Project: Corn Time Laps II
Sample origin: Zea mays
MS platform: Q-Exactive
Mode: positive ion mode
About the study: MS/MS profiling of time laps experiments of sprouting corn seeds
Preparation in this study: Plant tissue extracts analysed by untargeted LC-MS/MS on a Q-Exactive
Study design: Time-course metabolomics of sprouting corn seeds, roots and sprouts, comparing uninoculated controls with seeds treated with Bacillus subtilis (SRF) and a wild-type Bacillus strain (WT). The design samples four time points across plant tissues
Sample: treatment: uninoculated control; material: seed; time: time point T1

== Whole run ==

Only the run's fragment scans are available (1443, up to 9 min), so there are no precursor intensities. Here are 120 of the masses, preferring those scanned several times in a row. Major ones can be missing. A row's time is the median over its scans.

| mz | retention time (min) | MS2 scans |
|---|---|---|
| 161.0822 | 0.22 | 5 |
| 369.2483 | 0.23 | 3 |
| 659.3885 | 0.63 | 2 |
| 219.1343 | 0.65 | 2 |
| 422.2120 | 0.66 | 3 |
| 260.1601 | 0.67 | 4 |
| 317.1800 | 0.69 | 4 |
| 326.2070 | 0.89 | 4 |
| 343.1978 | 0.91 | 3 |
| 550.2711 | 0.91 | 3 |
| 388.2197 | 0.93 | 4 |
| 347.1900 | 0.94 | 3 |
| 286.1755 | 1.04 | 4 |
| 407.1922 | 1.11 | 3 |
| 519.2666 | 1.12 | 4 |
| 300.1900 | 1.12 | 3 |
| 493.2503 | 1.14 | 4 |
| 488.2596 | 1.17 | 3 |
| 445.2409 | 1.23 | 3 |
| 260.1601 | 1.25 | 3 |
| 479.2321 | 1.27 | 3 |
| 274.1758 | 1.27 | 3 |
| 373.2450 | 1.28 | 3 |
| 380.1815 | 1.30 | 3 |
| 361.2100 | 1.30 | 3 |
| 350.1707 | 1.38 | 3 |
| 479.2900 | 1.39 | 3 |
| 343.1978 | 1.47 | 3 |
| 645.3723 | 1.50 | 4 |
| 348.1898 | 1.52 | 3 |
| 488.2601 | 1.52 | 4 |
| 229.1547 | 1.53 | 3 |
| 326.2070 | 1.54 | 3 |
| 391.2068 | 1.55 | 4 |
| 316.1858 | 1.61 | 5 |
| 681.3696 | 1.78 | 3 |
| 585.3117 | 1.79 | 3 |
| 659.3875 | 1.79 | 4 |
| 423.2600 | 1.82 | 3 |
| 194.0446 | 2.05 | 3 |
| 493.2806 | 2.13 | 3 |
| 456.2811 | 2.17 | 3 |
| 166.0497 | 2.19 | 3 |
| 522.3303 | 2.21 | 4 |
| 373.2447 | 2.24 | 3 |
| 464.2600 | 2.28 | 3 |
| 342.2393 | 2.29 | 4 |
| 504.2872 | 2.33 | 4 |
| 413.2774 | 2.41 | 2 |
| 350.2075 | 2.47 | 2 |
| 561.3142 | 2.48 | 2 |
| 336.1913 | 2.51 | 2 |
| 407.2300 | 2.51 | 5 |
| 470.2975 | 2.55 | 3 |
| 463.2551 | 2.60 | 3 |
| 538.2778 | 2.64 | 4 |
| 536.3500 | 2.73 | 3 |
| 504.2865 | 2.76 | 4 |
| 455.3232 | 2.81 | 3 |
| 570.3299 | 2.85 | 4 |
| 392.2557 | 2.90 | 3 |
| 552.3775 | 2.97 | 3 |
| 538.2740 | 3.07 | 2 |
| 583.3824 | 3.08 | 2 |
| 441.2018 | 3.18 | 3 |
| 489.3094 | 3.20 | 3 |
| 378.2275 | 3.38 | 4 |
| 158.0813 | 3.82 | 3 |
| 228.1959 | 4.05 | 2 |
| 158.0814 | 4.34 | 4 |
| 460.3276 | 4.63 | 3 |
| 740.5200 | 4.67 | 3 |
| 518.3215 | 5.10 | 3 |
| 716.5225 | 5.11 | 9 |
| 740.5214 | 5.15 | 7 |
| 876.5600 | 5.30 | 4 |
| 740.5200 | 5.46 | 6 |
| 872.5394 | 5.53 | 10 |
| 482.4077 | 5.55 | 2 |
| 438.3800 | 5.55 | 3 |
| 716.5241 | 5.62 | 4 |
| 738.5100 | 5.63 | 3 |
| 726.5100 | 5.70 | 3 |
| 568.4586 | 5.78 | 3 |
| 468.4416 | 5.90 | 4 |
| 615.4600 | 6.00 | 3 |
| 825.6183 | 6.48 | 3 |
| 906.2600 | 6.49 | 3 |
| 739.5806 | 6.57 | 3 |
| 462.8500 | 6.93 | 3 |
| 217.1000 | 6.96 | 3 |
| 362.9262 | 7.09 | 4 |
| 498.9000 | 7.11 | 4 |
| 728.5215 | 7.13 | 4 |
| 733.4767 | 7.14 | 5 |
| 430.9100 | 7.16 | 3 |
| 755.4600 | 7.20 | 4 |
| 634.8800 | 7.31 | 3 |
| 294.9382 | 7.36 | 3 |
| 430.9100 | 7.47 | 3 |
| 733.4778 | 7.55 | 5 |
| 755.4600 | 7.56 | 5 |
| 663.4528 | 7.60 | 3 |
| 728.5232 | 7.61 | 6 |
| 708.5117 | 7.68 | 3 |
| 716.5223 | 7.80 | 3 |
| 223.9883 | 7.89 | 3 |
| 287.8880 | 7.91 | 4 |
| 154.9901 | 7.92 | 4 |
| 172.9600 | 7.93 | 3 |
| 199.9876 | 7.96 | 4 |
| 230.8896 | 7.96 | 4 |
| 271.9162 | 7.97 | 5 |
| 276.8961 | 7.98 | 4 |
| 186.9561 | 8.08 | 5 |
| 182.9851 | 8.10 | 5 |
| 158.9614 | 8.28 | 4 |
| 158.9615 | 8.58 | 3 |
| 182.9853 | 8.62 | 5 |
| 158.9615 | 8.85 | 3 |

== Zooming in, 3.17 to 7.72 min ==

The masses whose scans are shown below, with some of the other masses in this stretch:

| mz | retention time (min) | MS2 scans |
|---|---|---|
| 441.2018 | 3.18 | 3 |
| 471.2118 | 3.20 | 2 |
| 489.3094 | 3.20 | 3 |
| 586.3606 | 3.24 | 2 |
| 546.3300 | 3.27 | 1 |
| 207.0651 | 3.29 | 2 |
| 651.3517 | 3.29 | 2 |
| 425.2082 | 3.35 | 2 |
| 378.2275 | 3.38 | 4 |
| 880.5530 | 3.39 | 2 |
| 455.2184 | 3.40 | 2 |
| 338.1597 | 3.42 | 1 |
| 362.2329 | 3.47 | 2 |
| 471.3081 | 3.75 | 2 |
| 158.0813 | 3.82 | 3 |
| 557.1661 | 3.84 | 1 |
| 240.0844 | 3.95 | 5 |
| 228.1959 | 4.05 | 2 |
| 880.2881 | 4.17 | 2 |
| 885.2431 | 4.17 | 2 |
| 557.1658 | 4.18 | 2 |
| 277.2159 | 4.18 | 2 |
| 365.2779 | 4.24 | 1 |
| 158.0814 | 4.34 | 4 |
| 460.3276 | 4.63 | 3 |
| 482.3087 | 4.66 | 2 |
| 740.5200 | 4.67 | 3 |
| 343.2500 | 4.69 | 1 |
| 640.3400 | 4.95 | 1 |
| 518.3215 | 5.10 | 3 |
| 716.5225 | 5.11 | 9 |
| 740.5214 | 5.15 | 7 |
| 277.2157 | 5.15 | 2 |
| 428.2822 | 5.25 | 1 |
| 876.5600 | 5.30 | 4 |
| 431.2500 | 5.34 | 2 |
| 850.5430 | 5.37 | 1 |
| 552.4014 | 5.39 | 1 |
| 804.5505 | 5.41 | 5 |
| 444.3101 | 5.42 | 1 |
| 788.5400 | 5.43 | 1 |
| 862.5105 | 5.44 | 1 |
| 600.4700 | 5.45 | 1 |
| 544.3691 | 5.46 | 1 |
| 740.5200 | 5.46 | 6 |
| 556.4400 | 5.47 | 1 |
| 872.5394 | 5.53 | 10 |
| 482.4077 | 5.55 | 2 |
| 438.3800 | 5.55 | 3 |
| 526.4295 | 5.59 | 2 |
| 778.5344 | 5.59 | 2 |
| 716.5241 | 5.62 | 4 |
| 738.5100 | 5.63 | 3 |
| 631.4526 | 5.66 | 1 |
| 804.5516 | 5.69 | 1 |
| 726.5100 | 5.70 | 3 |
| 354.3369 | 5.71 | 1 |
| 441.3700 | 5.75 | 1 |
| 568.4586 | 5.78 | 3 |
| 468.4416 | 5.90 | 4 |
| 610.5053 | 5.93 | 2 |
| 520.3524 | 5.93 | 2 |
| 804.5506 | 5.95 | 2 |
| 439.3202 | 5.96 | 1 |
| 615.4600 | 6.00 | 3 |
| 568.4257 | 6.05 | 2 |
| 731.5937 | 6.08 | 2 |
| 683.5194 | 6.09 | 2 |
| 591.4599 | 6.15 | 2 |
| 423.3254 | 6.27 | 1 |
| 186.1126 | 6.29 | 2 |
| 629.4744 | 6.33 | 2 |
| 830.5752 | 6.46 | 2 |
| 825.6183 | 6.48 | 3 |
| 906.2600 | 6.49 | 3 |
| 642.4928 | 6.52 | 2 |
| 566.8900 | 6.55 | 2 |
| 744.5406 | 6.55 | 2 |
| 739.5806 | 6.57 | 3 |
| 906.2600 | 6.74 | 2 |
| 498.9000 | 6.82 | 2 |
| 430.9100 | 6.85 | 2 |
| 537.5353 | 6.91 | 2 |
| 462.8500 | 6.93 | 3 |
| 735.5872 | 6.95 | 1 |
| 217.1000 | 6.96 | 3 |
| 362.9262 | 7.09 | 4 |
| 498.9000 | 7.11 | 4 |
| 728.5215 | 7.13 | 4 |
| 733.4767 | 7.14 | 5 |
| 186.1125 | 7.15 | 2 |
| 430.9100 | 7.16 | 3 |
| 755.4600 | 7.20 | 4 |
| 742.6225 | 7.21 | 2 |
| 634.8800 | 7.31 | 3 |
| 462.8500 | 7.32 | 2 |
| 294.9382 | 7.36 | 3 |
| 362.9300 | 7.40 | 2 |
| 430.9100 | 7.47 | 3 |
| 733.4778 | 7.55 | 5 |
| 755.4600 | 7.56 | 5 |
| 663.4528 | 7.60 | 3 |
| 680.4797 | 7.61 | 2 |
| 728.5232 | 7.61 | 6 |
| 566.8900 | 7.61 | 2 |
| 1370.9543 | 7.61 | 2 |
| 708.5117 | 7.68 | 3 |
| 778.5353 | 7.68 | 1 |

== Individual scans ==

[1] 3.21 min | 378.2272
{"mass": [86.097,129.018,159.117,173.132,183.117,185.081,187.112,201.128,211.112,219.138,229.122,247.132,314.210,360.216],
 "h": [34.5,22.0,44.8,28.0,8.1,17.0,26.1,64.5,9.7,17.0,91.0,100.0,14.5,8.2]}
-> Best ion formula, uncertain: C21H32NO5+. (p = 0.78).
Peak assignments:
m/z 360.216 C21H30NO4+ loss of H2O
m/z 314.210 C20H28NO2+ loss of CH2O2 + H2O
m/z 247.132 C15H19O3+
m/z 229.122 C15H17O2+
m/z 219.138 C14H19O2+
m/z 201.128 C14H17O+
m/z 187.112 C13H15O+
m/z 185.081 C9H13O4+
m/z 183.117 C14H15+
m/z 173.132 C13H17+
m/z 159.117 C12H15+
m/z 129.018 C5H5O4+

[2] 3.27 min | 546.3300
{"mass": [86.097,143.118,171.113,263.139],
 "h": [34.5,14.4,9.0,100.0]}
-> Composition C28H44N5O6+; not identified further. (p = 0.94).
Peak assignments:
m/z 263.139 C14H19N2O3+
m/z 171.113 C8H15N2O2+
m/z 143.118 C7H15N2O+
m/z 86.097 C5H12N+

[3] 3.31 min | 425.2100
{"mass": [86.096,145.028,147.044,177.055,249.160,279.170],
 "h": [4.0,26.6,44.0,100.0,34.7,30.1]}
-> Likely formula C24H28N2O5 ([M+H]+, ion C24H29N2O5+). (p = 1.00). Class: Cinnamic acids and derivatives.
Peak assignments:
m/z 279.170 C15H23N2O3+
m/z 249.160 C14H21N2O2+
m/z 177.055 C10H9O3+
m/z 147.044 C9H7O2+
m/z 145.028 C9H5O2+
m/z 86.096 C5H12N+
Possible structures for C24H28N2O5 [M+H]+ (probability):
0.22 COc1cc(C=CC(=O)NCCCCCNC(=O)C=Cc2ccc(O)cc2)ccc1O (in silico)
0.78 other

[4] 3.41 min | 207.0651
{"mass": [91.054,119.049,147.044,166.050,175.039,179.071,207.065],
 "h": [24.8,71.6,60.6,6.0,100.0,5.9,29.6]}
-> Composition C11H11O4+; not identified further. (p = 1.00). Class: Cinnamic acids and derivatives.
Peak assignments:
m/z 207.065 precursor
m/z 179.071 C10H11O3+ loss of CO
m/z 175.039 C10H7O3+ loss of CH4O
m/z 147.044 C9H7O2+ loss of C2H4O2
m/z 119.049 C8H7O+ loss of C3H4O3
m/z 91.054 C7H7+

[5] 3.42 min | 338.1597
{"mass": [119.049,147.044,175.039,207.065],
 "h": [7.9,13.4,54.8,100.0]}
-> Composition C17H24NO6+; not identified further. (p = 1.00). Class: Carboxylic acids and derivatives.
Peak assignments:
m/z 207.065 C11H11O4+
m/z 175.039 C10H7O3+
m/z 147.044 C9H7O2+
m/z 119.049 C8H7O+

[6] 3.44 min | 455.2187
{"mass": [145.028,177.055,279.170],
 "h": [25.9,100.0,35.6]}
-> Likely formula C25H30N2O6 ([M+H]+, ion C25H31N2O6+). (p = 0.99). Class: Cinnamic acids and derivatives.
Peak assignments:
m/z 279.170 C15H23N2O3+
m/z 177.055 C10H9O3+
m/z 145.028 C9H5O2+
Possible structures for C25H30N2O6 [M+H]+ (probability):
0.21 COc1cc(C=CC(=O)NCCCCCNC(=O)C=Cc2ccc(O)c(OC)c2)ccc1O (in silico)
0.79 other

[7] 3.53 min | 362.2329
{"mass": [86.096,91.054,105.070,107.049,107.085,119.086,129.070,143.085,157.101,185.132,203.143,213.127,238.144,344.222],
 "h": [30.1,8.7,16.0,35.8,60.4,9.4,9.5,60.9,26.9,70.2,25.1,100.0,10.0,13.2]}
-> Composition C21H32NO4+; not identified further. (p = 0.96).
Peak assignments:
m/z 344.222 C21H30NO3+ loss of H2O
m/z 238.144 C13H20NO3+
m/z 213.127 C15H17O+
m/z 203.143 C14H19O+
m/z 185.132 C14H17+
m/z 157.101 C12H13+
m/z 143.085 C11H11+
m/z 129.070 C10H9+
m/z 119.086 C9H11+
m/z 107.085 C8H11+
m/z 107.049 C7H7O+
m/z 105.070 C8H9+
m/z 91.054 C7H7+
m/z 86.096 C5H12N+

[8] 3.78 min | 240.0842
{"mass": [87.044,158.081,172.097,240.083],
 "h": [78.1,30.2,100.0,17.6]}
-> Likely formula C9H15NO5 ([M+Na]+, ion C9H15NNaO5+). (p = 0.92). Class: Carboxylic acids and derivatives. This ion alone may not settle the call.
Peak assignments:
m/z 240.083 precursor
m/z 172.097 C8H14NO3+ loss of CHNaO2
m/z 158.081 C7H12NO3+ loss of C2H3NaO2
m/z 87.044 C4H7O2+

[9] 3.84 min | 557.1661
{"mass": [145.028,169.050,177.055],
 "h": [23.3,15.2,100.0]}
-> Composition C28H29O12+; not identified further. (p = 0.91). Class: Cinnamic acids and derivatives.
Peak assignments:
m/z 177.055 C10H9O3+
m/z 169.050 C8H9O4+
m/z 145.028 C9H5O2+

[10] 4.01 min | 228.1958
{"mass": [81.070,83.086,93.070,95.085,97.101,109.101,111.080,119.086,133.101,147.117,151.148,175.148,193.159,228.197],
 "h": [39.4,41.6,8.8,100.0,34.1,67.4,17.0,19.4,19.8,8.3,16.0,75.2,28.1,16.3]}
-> Composition C13H26NO2+; not identified further. (p = 1.00). Class: Fatty Acyls.
Peak assignments:
m/z 228.197 precursor
m/z 193.159 C13H21O+ loss of H2O + NH3
m/z 175.148 C13H19+ loss of 2 H2O + NH3
m/z 151.148 C11H19+ loss of C2H7NO2
m/z 147.117 C11H15+
m/z 133.101 C10H13+
m/z 119.086 C9H11+
m/z 111.080 C7H11O+
m/z 109.101 C8H13+
m/z 97.101 C7H13+
m/z 95.085 C7H11+
m/z 93.070 C7H9+
m/z 83.086 C6H11+
m/z 81.070 C6H9+

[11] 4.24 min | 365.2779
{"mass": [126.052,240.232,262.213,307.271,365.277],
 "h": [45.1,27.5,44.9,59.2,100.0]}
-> [M+Na]+ of C19H38N2O3: Lauramidopropyl betaine, CCCCCCCCCCCC(=O)NCCC[N+](C)(C)CC(=O)[O-], or an isomer much like it. (p = 0.94). Class: Carboxylic acids and derivatives.
Peak assignments:
m/z 365.277 precursor
m/z 307.271 C17H36N2NaO+ loss of C2H2O2
m/z 262.213 C15H29NNaO+
m/z 240.232 C15H30NO+
m/z 126.052 C4H9NNaO2+

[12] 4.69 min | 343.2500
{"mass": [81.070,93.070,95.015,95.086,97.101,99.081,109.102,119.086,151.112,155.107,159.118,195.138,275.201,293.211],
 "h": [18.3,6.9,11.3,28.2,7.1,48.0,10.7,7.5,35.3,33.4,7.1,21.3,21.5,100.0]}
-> Likely formula C19H34O5 ([M+H]+, ion C19H35O5+). (p = 0.94). Class: Fatty Acyls.
Peak assignments:
m/z 293.211 C18H29O3+
m/z 275.201 C18H27O2+
m/z 195.138 C12H19O2+
m/z 159.118 C12H15+
m/z 155.107 C9H15O2+
m/z 151.112 C10H15O+
m/z 119.086 C9H11+
m/z 109.102 C8H13+
m/z 99.081 C6H11O+
m/z 97.101 C7H13+
m/z 95.086 C7H11+
m/z 93.070 C7H9+
m/z 81.070 C6H9+

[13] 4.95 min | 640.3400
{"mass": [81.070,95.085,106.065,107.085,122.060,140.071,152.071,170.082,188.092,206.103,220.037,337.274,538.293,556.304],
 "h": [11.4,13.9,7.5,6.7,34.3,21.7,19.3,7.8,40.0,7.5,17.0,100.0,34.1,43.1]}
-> Likely formula C29H54NO12P ([M+H]+, ion C29H55NO12P+). (p = 0.93).
Peak assignments:
m/z 556.304 C28H47NO8P+
m/z 538.293 C28H45NO7P+
m/z 337.274 C21H37O3+
m/z 220.037 C7H11NO5P+
m/z 206.103 C8H16NO5+
m/z 188.092 C8H14NO4+
m/z 170.082 C8H12NO3+
m/z 152.071 C8H10NO2+
m/z 140.071 C7H10NO2+
m/z 122.060 C7H8NO+
m/z 107.085 C8H11+
m/z 106.065 C7H8N+
m/z 95.085 C7H11+
m/z 81.070 C6H9+
Possible structures for C29H54NO12P [M+H]+ (probability):
0.39 CCCCCC=CCC=CCCCCCCCC(=O)OCC(O)COP(=O)(O)OCCNCC1(O)OCC(O)C(O)C1O
0.27 CCCCCC=CCC=CCCCCCCCC(=O)OC(CO)COP(=O)(O)OCCNCC1(O)OCC(O)C(O)C1O
0.06 Hexosyl LPE 18:2, CCCCCC=CCC=CCCCCCCCC(=O)OC(CO)COP(=O)(O)OCCNC1OC(CO)C(O)C(O)C1O
0.28 other

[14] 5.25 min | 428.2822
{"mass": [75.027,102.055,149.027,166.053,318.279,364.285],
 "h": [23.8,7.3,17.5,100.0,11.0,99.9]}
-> Likely formula C23H41NO4S ([M+H]+, ion C23H42NO4S+). (p = 0.98). Class: Carboxylic acids and derivatives.
Peak assignments:
m/z 364.285 C22H38NO3+ loss of CH4OS
m/z 318.279 C21H36NO+
m/z 166.053 C5H12NO3S+
m/z 149.027 C5H9O3S+
m/z 102.055 C4H8NO2+
m/z 75.027 C3H7S+

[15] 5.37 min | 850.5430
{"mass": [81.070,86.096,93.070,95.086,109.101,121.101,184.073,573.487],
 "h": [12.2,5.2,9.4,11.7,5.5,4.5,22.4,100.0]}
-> Composition C43H81NO13P+; not identified further. (p = 0.99). Class: Glycerophospholipids.
Peak assignments:
m/z 573.487 C37H65O4+
m/z 184.073 C5H15NO4P+
m/z 121.101 C9H13+
m/z 109.101 C8H13+
m/z 95.086 C7H11+
m/z 93.070 C7H9+
m/z 81.070 C6H9+

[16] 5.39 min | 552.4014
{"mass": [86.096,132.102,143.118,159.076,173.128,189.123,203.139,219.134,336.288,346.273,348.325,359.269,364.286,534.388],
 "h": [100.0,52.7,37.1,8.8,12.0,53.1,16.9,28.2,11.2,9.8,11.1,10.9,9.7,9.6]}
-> Likely formula C30H53N3O6 ([M+H]+, ion C30H54N3O6+). (p = 0.95).
Peak assignments:
m/z 534.388 C30H52N3O5+ loss of H2O
m/z 364.286 C22H38NO3+
m/z 359.269 C22H35N2O2+
m/z 348.325 C23H42NO+
m/z 346.273 C22H36NO2+
m/z 336.288 C21H38NO2+
m/z 219.134 C9H19N2O4+
m/z 203.139 C9H19N2O3+
m/z 189.123 C8H17N2O3+
m/z 173.128 C8H17N2O2+
m/z 159.076 C6H11N2O3+
m/z 143.118 C7H15N2O+
m/z 132.102 C6H14NO2+
m/z 86.096 C5H12N+

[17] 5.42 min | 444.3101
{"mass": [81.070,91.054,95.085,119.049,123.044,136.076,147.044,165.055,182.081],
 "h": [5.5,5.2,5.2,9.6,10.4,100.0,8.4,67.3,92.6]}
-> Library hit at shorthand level: FA 18:2 amide of tyrosine | C27H41NO4 | [M+H]+. (N-acyl amide).
Peak assignments:
m/z 182.081 C9H12NO3+
m/z 165.055 C9H9O3+
m/z 147.044 C9H7O2+
m/z 136.076 C8H10NO+
m/z 123.044 C7H7O2+
m/z 119.049 C8H7O+
m/z 95.085 C7H11+
m/z 91.054 C7H7+
m/z 81.070 C6H9+

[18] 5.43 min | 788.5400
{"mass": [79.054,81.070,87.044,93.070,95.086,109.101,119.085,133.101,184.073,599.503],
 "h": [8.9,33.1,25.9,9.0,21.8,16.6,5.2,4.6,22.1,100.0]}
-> Composition C42H79NO10P+; not identified further. (p = 0.92). Class: Glycerophospholipids.
Peak assignments:
m/z 599.503 C39H67O4+
m/z 184.073 C5H15NO4P+
m/z 133.101 C10H13+
m/z 119.085 C9H11+
m/z 109.101 C8H13+
m/z 95.086 C7H11+
m/z 93.070 C7H9+
m/z 87.044 C4H7O2+
m/z 81.070 C6H9+
m/z 79.054 C6H7+

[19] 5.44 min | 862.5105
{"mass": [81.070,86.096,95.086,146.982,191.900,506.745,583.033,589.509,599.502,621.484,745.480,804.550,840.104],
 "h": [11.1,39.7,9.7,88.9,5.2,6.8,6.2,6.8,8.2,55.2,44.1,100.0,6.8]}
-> By mass alone: 95.086 C7H11+, 86.096 C5H12N+, 81.070 C6H9+. No confident formula. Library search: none.

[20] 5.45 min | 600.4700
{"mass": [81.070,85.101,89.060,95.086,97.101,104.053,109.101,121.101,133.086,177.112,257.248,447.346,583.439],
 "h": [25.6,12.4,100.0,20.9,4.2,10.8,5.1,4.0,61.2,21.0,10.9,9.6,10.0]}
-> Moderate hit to Polidocanol, CCCCCCCCCCCCOCCOCCOCCOCCOCCOCCOCCOCCOCCO; C30H62O10 as [M+NH4]+. The formula is firmer than the structure. Branching and double-bond position are not determined by this spectrum. Compound class: Organic oxygen compounds / Organooxygen compounds.
Peak assignments:
m/z 583.439 C30H63O10+ loss of NH3
m/z 257.248 C16H33O2+
m/z 177.112 C8H17O4+
m/z 133.086 C6H13O3+
m/z 89.060 C4H9O2+
m/z 85.101 C6H13+

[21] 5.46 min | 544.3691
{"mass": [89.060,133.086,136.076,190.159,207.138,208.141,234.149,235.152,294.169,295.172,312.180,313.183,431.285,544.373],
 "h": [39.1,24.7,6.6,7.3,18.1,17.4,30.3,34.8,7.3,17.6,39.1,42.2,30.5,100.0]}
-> Likely formula C29H51N3O5 ([M+Na]+, ion C29H51N3NaO5+). This scan alone may not settle the call. (p = 0.83).
Peak assignments:
m/z 544.373 precursor
m/z 431.285 C23H40N2NaO4+
m/z 312.180 C16H26NO5+
m/z 294.169 C16H24NO4+
m/z 234.149 C14H20NO2+
m/z 208.141 C9H19N3NaO+
m/z 207.138 C13H19O2+
m/z 190.159 C13H20N+
m/z 136.076 C8H10NO+

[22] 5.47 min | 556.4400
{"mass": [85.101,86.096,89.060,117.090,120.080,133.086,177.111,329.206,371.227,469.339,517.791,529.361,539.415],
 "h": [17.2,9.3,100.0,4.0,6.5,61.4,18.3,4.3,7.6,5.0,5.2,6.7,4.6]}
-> Composition C28H62NO9+; not identified further. (p = 1.00). Class: Organooxygen compounds.
Peak assignments:
m/z 539.415 C28H59O9+ loss of NH3
m/z 469.339 C23H49O9+ loss of C5H13N
m/z 371.227 C16H35O9+
m/z 177.111 C8H17O4+
m/z 133.086 C6H13O3+
m/z 117.090 C6H13O2+
m/z 89.060 C4H9O2+
m/z 85.101 C6H13+

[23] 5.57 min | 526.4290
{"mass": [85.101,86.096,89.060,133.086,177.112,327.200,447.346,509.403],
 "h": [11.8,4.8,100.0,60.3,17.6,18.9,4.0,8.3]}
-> Likely formula C27H56O8 ([M+NH4]+, ion C27H60NO8+). (p = 0.98). Class: Organooxygen compounds.
Peak assignments:
m/z 509.403 C27H57O8+ loss of NH3
m/z 327.200 C14H31O8+
m/z 85.101 C6H13+
Possible structures for C27H56O8 [M+NH4]+ (probability):
0.19 CCCCCCCCCCCCCOCCOCCOCCOCCOCCOCCOCCO
0.10 CCCCCCCCCCCC(C)OCCOCCOCCOCCOCCOCCOCCO (in silico)
0.71 other

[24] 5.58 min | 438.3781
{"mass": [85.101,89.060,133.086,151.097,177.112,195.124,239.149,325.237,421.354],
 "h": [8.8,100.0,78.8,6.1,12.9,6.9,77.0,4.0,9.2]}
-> Likely formula C23H48O6 ([M+NH4]+, ion C23H52NO6+). (p = 0.98). Class: Organooxygen compounds.
Peak assignments:
m/z 421.354 C23H49O6+ loss of NH3
m/z 239.149 C10H23O6+
m/z 195.124 C8H19O5+
m/z 151.097 C6H15O4+
m/z 85.101 C6H13+

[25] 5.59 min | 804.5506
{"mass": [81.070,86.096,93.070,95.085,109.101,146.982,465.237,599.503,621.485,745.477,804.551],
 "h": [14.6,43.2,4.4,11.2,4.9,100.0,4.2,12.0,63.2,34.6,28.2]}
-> Composition C44H80NNaO8P+; not identified further. (p = 1.00). Class: Glycerophospholipids.
Peak assignments:
m/z 804.551 precursor
m/z 745.477 C41H71NaO8P+ loss of C3H9N
m/z 146.982 C2H5NaO4P+
m/z 109.101 C8H13+
m/z 95.085 C7H11+
m/z 93.070 C7H9+
m/z 86.096 C5H12N+
m/z 81.070 C6H9+

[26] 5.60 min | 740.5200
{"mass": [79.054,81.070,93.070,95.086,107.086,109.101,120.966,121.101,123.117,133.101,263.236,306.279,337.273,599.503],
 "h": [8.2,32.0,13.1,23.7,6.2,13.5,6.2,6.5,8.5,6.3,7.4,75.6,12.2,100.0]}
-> Lipid: PE 36:4 (C41H74NO8P, [M+H]+).
Peak assignments:
m/z 599.503 C39H67O4+
m/z 337.273 C21H37O3+
m/z 306.279 C20H36NO+
m/z 263.236 C18H31O+
m/z 133.101 C10H13+
m/z 123.117 C9H15+
m/z 121.101 C9H13+
m/z 109.101 C8H13+
m/z 107.086 C8H11+
m/z 95.086 C7H11+
m/z 93.070 C7H9+
m/z 81.070 C6H9+
m/z 79.054 C6H7+

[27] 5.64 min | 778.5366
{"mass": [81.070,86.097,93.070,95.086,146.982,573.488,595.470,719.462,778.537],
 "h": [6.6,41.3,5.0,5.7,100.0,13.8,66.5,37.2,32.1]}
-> Likely formula C42H78NO8P ([M+Na]+, ion C42H78NNaO8P+). (p = 0.92). Class: Glycerophospholipids.
Peak assignments:
m/z 778.537 precursor
m/z 719.462 C39H69NaO8P+ loss of C3H9N
m/z 146.982 C2H5NaO4P+
m/z 95.086 C7H11+
m/z 93.070 C7H9+
m/z 86.097 C5H12N+
m/z 81.070 C6H9+

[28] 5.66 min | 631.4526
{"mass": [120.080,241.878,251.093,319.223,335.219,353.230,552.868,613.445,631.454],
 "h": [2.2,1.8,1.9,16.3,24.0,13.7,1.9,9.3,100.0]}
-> Likely formula C36H64O7 ([M+Na]+, ion C36H64NaO7+). (p = 0.92). Class: Fatty Acyls.
Peak assignments:
m/z 631.454 precursor
m/z 613.445 C36H62NaO6+ loss of H2O
m/z 335.219 C18H32NaO4+
m/z 319.223 C18H32NaO3+
m/z 251.093 C13H15O5+

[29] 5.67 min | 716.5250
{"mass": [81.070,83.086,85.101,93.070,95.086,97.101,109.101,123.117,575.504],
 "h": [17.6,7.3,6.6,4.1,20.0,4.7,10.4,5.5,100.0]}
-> phosphatidylethanolamine; PE 34:2; C39H74NO8P; [M+H]+.
Peak assignments:
m/z 575.504 C37H67O4+
m/z 123.117 C9H15+
m/z 109.101 C8H13+
m/z 97.101 C7H13+
m/z 95.086 C7H11+
m/z 93.070 C7H9+
m/z 85.101 C6H13+
m/z 83.086 C6H11+
m/z 81.070 C6H9+

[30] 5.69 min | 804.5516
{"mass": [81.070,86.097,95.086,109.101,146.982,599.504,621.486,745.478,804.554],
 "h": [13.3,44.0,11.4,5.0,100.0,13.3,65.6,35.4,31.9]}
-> Composition C44H80NNaO8P+; not identified further. (p = 1.00). Class: Glycerophospholipids.
Peak assignments:
m/z 804.554 precursor
m/z 745.478 C41H71NaO8P+ loss of C3H9N
m/z 146.982 C2H5NaO4P+
m/z 109.101 C8H13+
m/z 95.086 C7H11+
m/z 86.097 C5H12N+
m/z 81.070 C6H9+

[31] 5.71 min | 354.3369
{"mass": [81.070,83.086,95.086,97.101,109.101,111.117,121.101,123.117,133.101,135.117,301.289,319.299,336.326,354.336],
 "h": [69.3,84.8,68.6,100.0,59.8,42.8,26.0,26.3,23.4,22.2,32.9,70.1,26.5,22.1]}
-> Composition C22H44NO2+; not identified further. (p = 0.96).
Peak assignments:
m/z 354.336 precursor
m/z 336.326 C22H42NO+ loss of H2O
m/z 319.299 C22H39O+ loss of H2O + NH3
m/z 301.289 C22H37+ loss of 2 H2O + NH3
m/z 135.117 C10H15+
m/z 133.101 C10H13+
m/z 123.117 C9H15+
m/z 121.101 C9H13+
m/z 111.117 C8H15+
m/z 109.101 C8H13+
m/z 97.101 C7H13+
m/z 95.086 C7H11+
m/z 83.086 C6H11+
m/z 81.070 C6H9+

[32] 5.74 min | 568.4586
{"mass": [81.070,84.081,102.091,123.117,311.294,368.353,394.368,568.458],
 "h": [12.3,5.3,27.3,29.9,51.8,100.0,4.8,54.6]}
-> Likely formula C33H61NO6 ([M+H]+, ion C33H62NO6+). (p = 0.97). Class: Fatty Acyls.
Peak assignments:
m/z 568.458 precursor
m/z 394.368 C25H48NO2+
m/z 368.353 C23H46NO2+
m/z 311.294 C20H39O2+
m/z 123.117 C9H15+
m/z 102.091 C5H12NO+
m/z 84.081 C5H10N+
m/z 81.070 C6H9+
Possible structures for C33H61NO6 [M+H]+ (probability):
0.22 CCCCCCCCCCCCCCCCCC(=O)OCCN1C(C)(C)CC(OC(=O)CCC(=O)O)CC1(C)C (in silico)
0.78 other

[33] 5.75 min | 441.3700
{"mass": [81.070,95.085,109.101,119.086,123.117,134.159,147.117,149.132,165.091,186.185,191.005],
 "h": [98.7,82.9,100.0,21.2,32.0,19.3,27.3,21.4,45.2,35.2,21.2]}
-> Composition C30H49O2+; not identified further. (p = 1.00).
Peak assignments:
m/z 165.091 C10H13O2+
m/z 149.132 C11H17+
m/z 147.117 C11H15+
m/z 123.117 C9H15+
m/z 119.086 C9H11+
m/z 109.101 C8H13+
m/z 95.085 C7H11+
m/z 81.070 C6H9+
Possible structures (probability):
0.08 Protopanaxatriol, CC(C)=CCCC(C)(O)C1CCC2(C)C1C(O)CC1C3(C)CCC(O)C(C)(C)C3C(O)CC12C as [M+H-2H2O]+
0.03 CC(CCC1OC1(C)C)C1CCC2(C)C3CCC4C(C)(C)C(=O)CCC45CC35CCC12C as [M+H]+
0.89 other

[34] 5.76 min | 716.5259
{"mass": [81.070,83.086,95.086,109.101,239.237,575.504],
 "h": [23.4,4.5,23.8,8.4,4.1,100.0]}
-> phosphatidylethanolamine; PE 34:2; C39H74NO8P; [M+H]+.
Peak assignments:
m/z 575.504 C37H67O4+
m/z 239.237 C16H31O+
m/z 109.101 C8H13+
m/z 95.086 C7H11+
m/z 83.086 C6H11+
m/z 81.070 C6H9+

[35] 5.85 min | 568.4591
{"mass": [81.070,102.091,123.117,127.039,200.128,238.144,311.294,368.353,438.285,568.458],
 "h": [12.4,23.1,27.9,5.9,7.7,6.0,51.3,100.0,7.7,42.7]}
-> Likely formula C33H61NO6 ([M+H]+, ion C33H62NO6+). (p = 0.96). Class: Fatty Acyls.
Peak assignments:
m/z 568.458 precursor
m/z 368.353 C23H46NO2+
m/z 311.294 C20H39O2+
m/z 238.144 C13H20NO3+
m/z 200.128 C10H18NO3+
m/z 127.039 C6H7O3+
m/z 123.117 C9H15+
m/z 102.091 C5H12NO+
m/z 81.070 C6H9+
Possible structures for C33H61NO6 [M+H]+ (probability):
0.22 CCCCCCCCCCCCCCCCCC(=O)OCCN1C(C)(C)CC(OC(=O)CCC(=O)O)CC1(C)C (in silico)
0.78 other

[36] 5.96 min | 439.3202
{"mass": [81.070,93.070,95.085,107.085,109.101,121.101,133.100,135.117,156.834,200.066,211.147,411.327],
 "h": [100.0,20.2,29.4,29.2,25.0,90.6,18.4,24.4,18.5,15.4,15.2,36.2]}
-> Best ion formula, uncertain: C27H44NaO3+. (p = 0.62).
Peak assignments:
m/z 211.147 C16H19+
m/z 135.117 C10H15+
m/z 133.100 C10H13+
m/z 121.101 C9H13+
m/z 109.101 C8H13+
m/z 107.085 C8H11+
m/z 95.085 C7H11+
m/z 93.070 C7H9+
m/z 81.070 C6H9+
Possible structures for C27H44O3 [M+Na]+ (probability):
0.25 Calcitriol, C=C1C(=CC=C2CCCC3(C)C2CCC3C(C)CCCC(C)(C)O)CC(O)CC1O
0.10 Secalciferol, C=C1CCC(O)CC1=CC=C1CCCC2(C)C1CCC2C(C)CCC(O)C(C)(C)O
0.65 other

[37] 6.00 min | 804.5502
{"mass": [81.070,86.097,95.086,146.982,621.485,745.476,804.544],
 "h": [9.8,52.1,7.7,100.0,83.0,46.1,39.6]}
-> Likely formula C44H80NO8P ([M+Na]+, ion C44H80NNaO8P+). (p = 0.96). Class: Glycerophospholipids.
Peak assignments:
m/z 804.544 precursor
m/z 745.476 C41H71NaO8P+ loss of C3H9N
m/z 146.982 C2H5NaO4P+
m/z 95.086 C7H11+
m/z 86.097 C5H12N+
m/z 81.070 C6H9+

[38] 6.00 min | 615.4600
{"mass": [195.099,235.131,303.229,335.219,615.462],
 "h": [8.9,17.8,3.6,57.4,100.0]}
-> Likely formula C36H64O6 ([M+Na]+, ion C36H64NaO6+). (p = 0.93). Class: Fatty Acyls.
Peak assignments:
m/z 615.462 precursor
m/z 335.219 C18H32NaO4+
m/z 303.229 C18H32NaO2+
m/z 235.131 C12H20NaO3+
m/z 195.099 C9H16NaO3+

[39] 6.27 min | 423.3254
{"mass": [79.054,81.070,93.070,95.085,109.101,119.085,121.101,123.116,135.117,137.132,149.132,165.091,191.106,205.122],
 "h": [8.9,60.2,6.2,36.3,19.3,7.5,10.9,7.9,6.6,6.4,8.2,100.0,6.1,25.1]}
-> Composition C29H43O2+; not identified further. (p = 1.00). Class: Prenol lipids.
Peak assignments:
m/z 205.122 C13H17O2+
m/z 191.106 C12H15O2+
m/z 165.091 C10H13O2+
m/z 149.132 C11H17+
m/z 137.132 C10H17+
m/z 135.117 C10H15+
m/z 123.116 C9H15+
m/z 121.101 C9H13+
m/z 119.085 C9H11+
m/z 109.101 C8H13+
m/z 95.085 C7H11+
m/z 93.070 C7H9+
m/z 81.070 C6H9+
m/z 79.054 C6H7+

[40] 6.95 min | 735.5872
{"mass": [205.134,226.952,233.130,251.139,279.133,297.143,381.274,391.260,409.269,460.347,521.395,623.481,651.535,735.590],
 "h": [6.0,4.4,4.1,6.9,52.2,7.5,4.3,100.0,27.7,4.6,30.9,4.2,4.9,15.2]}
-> Formula candidates: C43H79N2O7+ 0.48. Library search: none.

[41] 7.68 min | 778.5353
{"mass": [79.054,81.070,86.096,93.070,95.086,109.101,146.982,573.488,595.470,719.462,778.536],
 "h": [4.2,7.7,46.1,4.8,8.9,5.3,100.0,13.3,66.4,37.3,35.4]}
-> Likely formula C42H78NO8P ([M+Na]+, ion C42H78NNaO8P+). (p = 0.95). Class: Glycerophospholipids.
Peak assignments:
m/z 778.536 precursor
m/z 719.462 C39H69NaO8P+ loss of C3H9N
m/z 146.982 C2H5NaO4P+
m/z 109.101 C8H13+
m/z 95.086 C7H11+
m/z 93.070 C7H9+
m/z 86.096 C5H12N+
m/z 81.070 C6H9+
m/z 79.054 C6H7+

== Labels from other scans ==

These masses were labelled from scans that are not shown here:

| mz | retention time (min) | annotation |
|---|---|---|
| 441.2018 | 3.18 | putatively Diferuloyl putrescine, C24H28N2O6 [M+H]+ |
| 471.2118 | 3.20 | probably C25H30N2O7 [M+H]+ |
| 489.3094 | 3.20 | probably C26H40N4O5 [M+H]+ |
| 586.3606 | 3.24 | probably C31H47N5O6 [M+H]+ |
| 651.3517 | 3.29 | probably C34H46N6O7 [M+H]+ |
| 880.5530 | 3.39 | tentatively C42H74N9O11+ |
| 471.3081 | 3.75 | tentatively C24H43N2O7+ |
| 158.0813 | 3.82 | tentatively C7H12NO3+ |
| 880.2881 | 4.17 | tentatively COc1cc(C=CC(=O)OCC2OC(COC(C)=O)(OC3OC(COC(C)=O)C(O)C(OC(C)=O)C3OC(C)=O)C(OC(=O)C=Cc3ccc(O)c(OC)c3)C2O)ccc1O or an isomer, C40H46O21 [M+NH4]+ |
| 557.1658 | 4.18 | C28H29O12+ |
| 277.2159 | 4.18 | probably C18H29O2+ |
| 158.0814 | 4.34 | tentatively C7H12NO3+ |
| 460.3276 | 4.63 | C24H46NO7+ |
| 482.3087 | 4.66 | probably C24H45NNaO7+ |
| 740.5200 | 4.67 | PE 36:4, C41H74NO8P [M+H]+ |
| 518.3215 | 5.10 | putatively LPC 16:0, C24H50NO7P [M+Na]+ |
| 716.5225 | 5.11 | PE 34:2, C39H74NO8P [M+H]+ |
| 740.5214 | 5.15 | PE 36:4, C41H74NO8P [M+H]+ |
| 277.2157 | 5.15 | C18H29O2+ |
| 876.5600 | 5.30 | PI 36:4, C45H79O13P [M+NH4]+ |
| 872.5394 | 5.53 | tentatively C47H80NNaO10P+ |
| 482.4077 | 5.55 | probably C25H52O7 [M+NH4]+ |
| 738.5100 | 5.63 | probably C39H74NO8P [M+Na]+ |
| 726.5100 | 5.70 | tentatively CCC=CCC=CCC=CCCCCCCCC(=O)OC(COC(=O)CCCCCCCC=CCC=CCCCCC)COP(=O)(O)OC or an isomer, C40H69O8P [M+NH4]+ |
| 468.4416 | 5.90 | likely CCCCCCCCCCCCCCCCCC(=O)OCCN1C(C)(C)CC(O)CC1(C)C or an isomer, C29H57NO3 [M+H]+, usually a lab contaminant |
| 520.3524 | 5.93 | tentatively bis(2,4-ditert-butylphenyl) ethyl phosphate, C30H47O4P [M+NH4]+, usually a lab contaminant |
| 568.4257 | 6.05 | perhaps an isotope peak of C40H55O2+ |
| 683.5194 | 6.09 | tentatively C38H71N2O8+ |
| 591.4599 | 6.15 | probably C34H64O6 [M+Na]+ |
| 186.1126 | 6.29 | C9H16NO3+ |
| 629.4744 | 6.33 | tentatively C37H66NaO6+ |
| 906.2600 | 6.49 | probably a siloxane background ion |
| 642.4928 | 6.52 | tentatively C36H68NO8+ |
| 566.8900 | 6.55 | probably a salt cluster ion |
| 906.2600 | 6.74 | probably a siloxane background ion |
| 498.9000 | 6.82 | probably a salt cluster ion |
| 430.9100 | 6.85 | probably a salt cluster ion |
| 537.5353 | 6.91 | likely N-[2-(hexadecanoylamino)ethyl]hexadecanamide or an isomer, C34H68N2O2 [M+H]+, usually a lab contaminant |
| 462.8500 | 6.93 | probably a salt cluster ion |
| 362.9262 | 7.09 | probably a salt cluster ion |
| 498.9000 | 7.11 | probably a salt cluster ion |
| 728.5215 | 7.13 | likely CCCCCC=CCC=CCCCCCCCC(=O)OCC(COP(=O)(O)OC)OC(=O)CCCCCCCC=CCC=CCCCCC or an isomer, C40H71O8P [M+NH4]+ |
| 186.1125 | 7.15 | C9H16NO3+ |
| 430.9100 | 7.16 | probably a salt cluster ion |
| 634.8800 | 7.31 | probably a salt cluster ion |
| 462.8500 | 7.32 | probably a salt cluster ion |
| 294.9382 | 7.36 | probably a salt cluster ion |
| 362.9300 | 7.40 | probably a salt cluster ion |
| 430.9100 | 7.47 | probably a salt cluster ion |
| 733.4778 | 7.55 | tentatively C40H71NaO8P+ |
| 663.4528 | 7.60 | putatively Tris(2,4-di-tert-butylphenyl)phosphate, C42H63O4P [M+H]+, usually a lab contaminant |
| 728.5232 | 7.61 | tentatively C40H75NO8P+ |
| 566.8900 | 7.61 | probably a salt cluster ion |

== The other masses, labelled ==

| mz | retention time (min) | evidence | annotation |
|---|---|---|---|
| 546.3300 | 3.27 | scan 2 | C28H44N5O6+ |
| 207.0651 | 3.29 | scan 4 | C11H11O4+ |
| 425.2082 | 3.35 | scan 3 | probably C24H28N2O5 [M+H]+ |
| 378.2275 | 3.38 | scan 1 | tentatively C21H32NO5+ |
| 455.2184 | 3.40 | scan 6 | probably C25H30N2O6 [M+H]+ |
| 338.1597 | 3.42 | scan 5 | C17H24NO6+ |
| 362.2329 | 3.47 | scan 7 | C21H32NO4+ |
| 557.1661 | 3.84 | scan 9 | C28H29O12+ |
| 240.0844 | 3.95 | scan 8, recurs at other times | probably C9H15NO5 [M+Na]+ (perhaps background, or a peak's tail) |
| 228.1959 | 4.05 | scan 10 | C13H26NO2+ |
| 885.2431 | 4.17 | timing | probably [M+Na]+ of the molecule that gives 880.2881 (C40H46O21) |
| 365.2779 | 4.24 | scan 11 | Lauramidopropyl betaine or an isomer, C19H38N2O3 [M+Na]+, usually a lab contaminant |
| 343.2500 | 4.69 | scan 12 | probably C19H34O5 [M+H]+ |
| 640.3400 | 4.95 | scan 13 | probably C29H54NO12P [M+H]+ |
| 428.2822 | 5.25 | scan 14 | probably C23H41NO4S [M+H]+ |
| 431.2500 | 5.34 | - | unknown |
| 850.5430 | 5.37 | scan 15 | C43H81NO13P+ |
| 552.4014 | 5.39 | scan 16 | probably C30H53N3O6 [M+H]+ |
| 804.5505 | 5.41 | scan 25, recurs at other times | C44H80NNaO8P+ (perhaps background, or a peak's tail) |
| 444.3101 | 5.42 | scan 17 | putatively FA 18:2 amide of tyrosine, C27H41NO4 [M+H]+ |
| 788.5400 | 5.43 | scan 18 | C42H79NO10P+ |
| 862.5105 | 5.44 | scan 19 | unknown |
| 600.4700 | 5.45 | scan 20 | tentatively Polidocanol or an isomer, C30H62O10 [M+NH4]+, usually a lab contaminant |
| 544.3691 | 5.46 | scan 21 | probably C29H51N3O5 [M+Na]+ |
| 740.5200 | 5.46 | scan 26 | PE 36:4, C41H74NO8P [M+H]+ |
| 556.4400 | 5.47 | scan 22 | C28H62NO9+ |
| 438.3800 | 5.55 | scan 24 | probably C23H48O6 [M+NH4]+ |
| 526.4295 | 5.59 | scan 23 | probably C27H56O8 [M+NH4]+ |
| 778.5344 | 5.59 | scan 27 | probably C42H78NO8P [M+Na]+ |
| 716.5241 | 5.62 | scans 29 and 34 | PE 34:2, C39H74NO8P [M+H]+ |
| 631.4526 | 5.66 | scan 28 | probably C36H64O7 [M+Na]+ |
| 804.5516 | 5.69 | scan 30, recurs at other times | C44H80NNaO8P+ (perhaps background, or a peak's tail) |
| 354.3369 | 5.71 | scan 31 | C22H44NO2+ |
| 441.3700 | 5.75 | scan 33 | C30H49O2+ |
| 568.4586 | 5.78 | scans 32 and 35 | probably C33H61NO6 [M+H]+ |
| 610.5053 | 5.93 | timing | probably [M+NH4]+ of the molecule that gives 615.4600 (C36H64O6) |
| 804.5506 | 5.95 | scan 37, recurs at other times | probably C44H80NO8P [M+Na]+ (perhaps background, or a peak's tail) |
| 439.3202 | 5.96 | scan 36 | tentatively C27H44NaO3+ |
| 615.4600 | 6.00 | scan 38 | probably C36H64O6 [M+Na]+ |
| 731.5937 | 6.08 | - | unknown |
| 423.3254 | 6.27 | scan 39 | C29H43O2+ |
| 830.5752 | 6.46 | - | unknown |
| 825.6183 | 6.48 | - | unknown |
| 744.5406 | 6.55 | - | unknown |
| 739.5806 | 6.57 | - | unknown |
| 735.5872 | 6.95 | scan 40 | unknown |
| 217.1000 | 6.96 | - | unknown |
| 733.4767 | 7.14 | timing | probably [M+Na]+ of the molecule that gives 728.5215 (C40H71O8P) |
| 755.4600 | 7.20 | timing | probably [M+2Na-H]+ of the molecule that gives 728.5215 (C40H71O8P) |
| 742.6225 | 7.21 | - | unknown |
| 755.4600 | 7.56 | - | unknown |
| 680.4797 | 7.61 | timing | probably [M+NH4]+ of the molecule that gives 663.4528 (putatively Tris(2,4-di-tert-butylphenyl)phosphate), usually a lab contaminant |
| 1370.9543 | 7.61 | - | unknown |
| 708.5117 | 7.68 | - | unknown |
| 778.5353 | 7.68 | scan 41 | probably C42H78NO8P [M+Na]+ |

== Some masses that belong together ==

- At 4.17 min, 2 masses probably come from one molecule, tentatively COc1cc(C=CC(=O)OCC2OC(COC(C)=O)(OC3OC(COC(C)=O)C(O)C(OC(C)=O)C3OC(C)=O)C(OC(=O)C=Cc3ccc(O)c(OC)c3)C2O)ccc1O or an isomer (C40H46O21): 880.2881 [M+NH4]+ and 885.2431 [M+Na]+.
- At 6.00 min, 2 masses probably come from one molecule, C36H64O6: 615.4600 [M+Na]+ and 610.5053 [M+NH4]+.
- At 7.13 min, 3 masses probably come from one molecule, likely CCCCCC=CCC=CCCCCCCCC(=O)OCC(COP(=O)(O)OC)OC(=O)CCCCCCCC=CCC=CCCCCC or an isomer (C40H71O8P): 728.5215 [M+NH4]+, 733.4767 [M+Na]+ and 755.4600 [M+2Na-H]+.
- At 7.60 min, 2 masses probably come from one molecule, putatively Tris(2,4-di-tert-butylphenyl)phosphate (C42H63O4P), usually a lab contaminant: 663.4528 [M+H]+ and 680.4797 [M+NH4]+.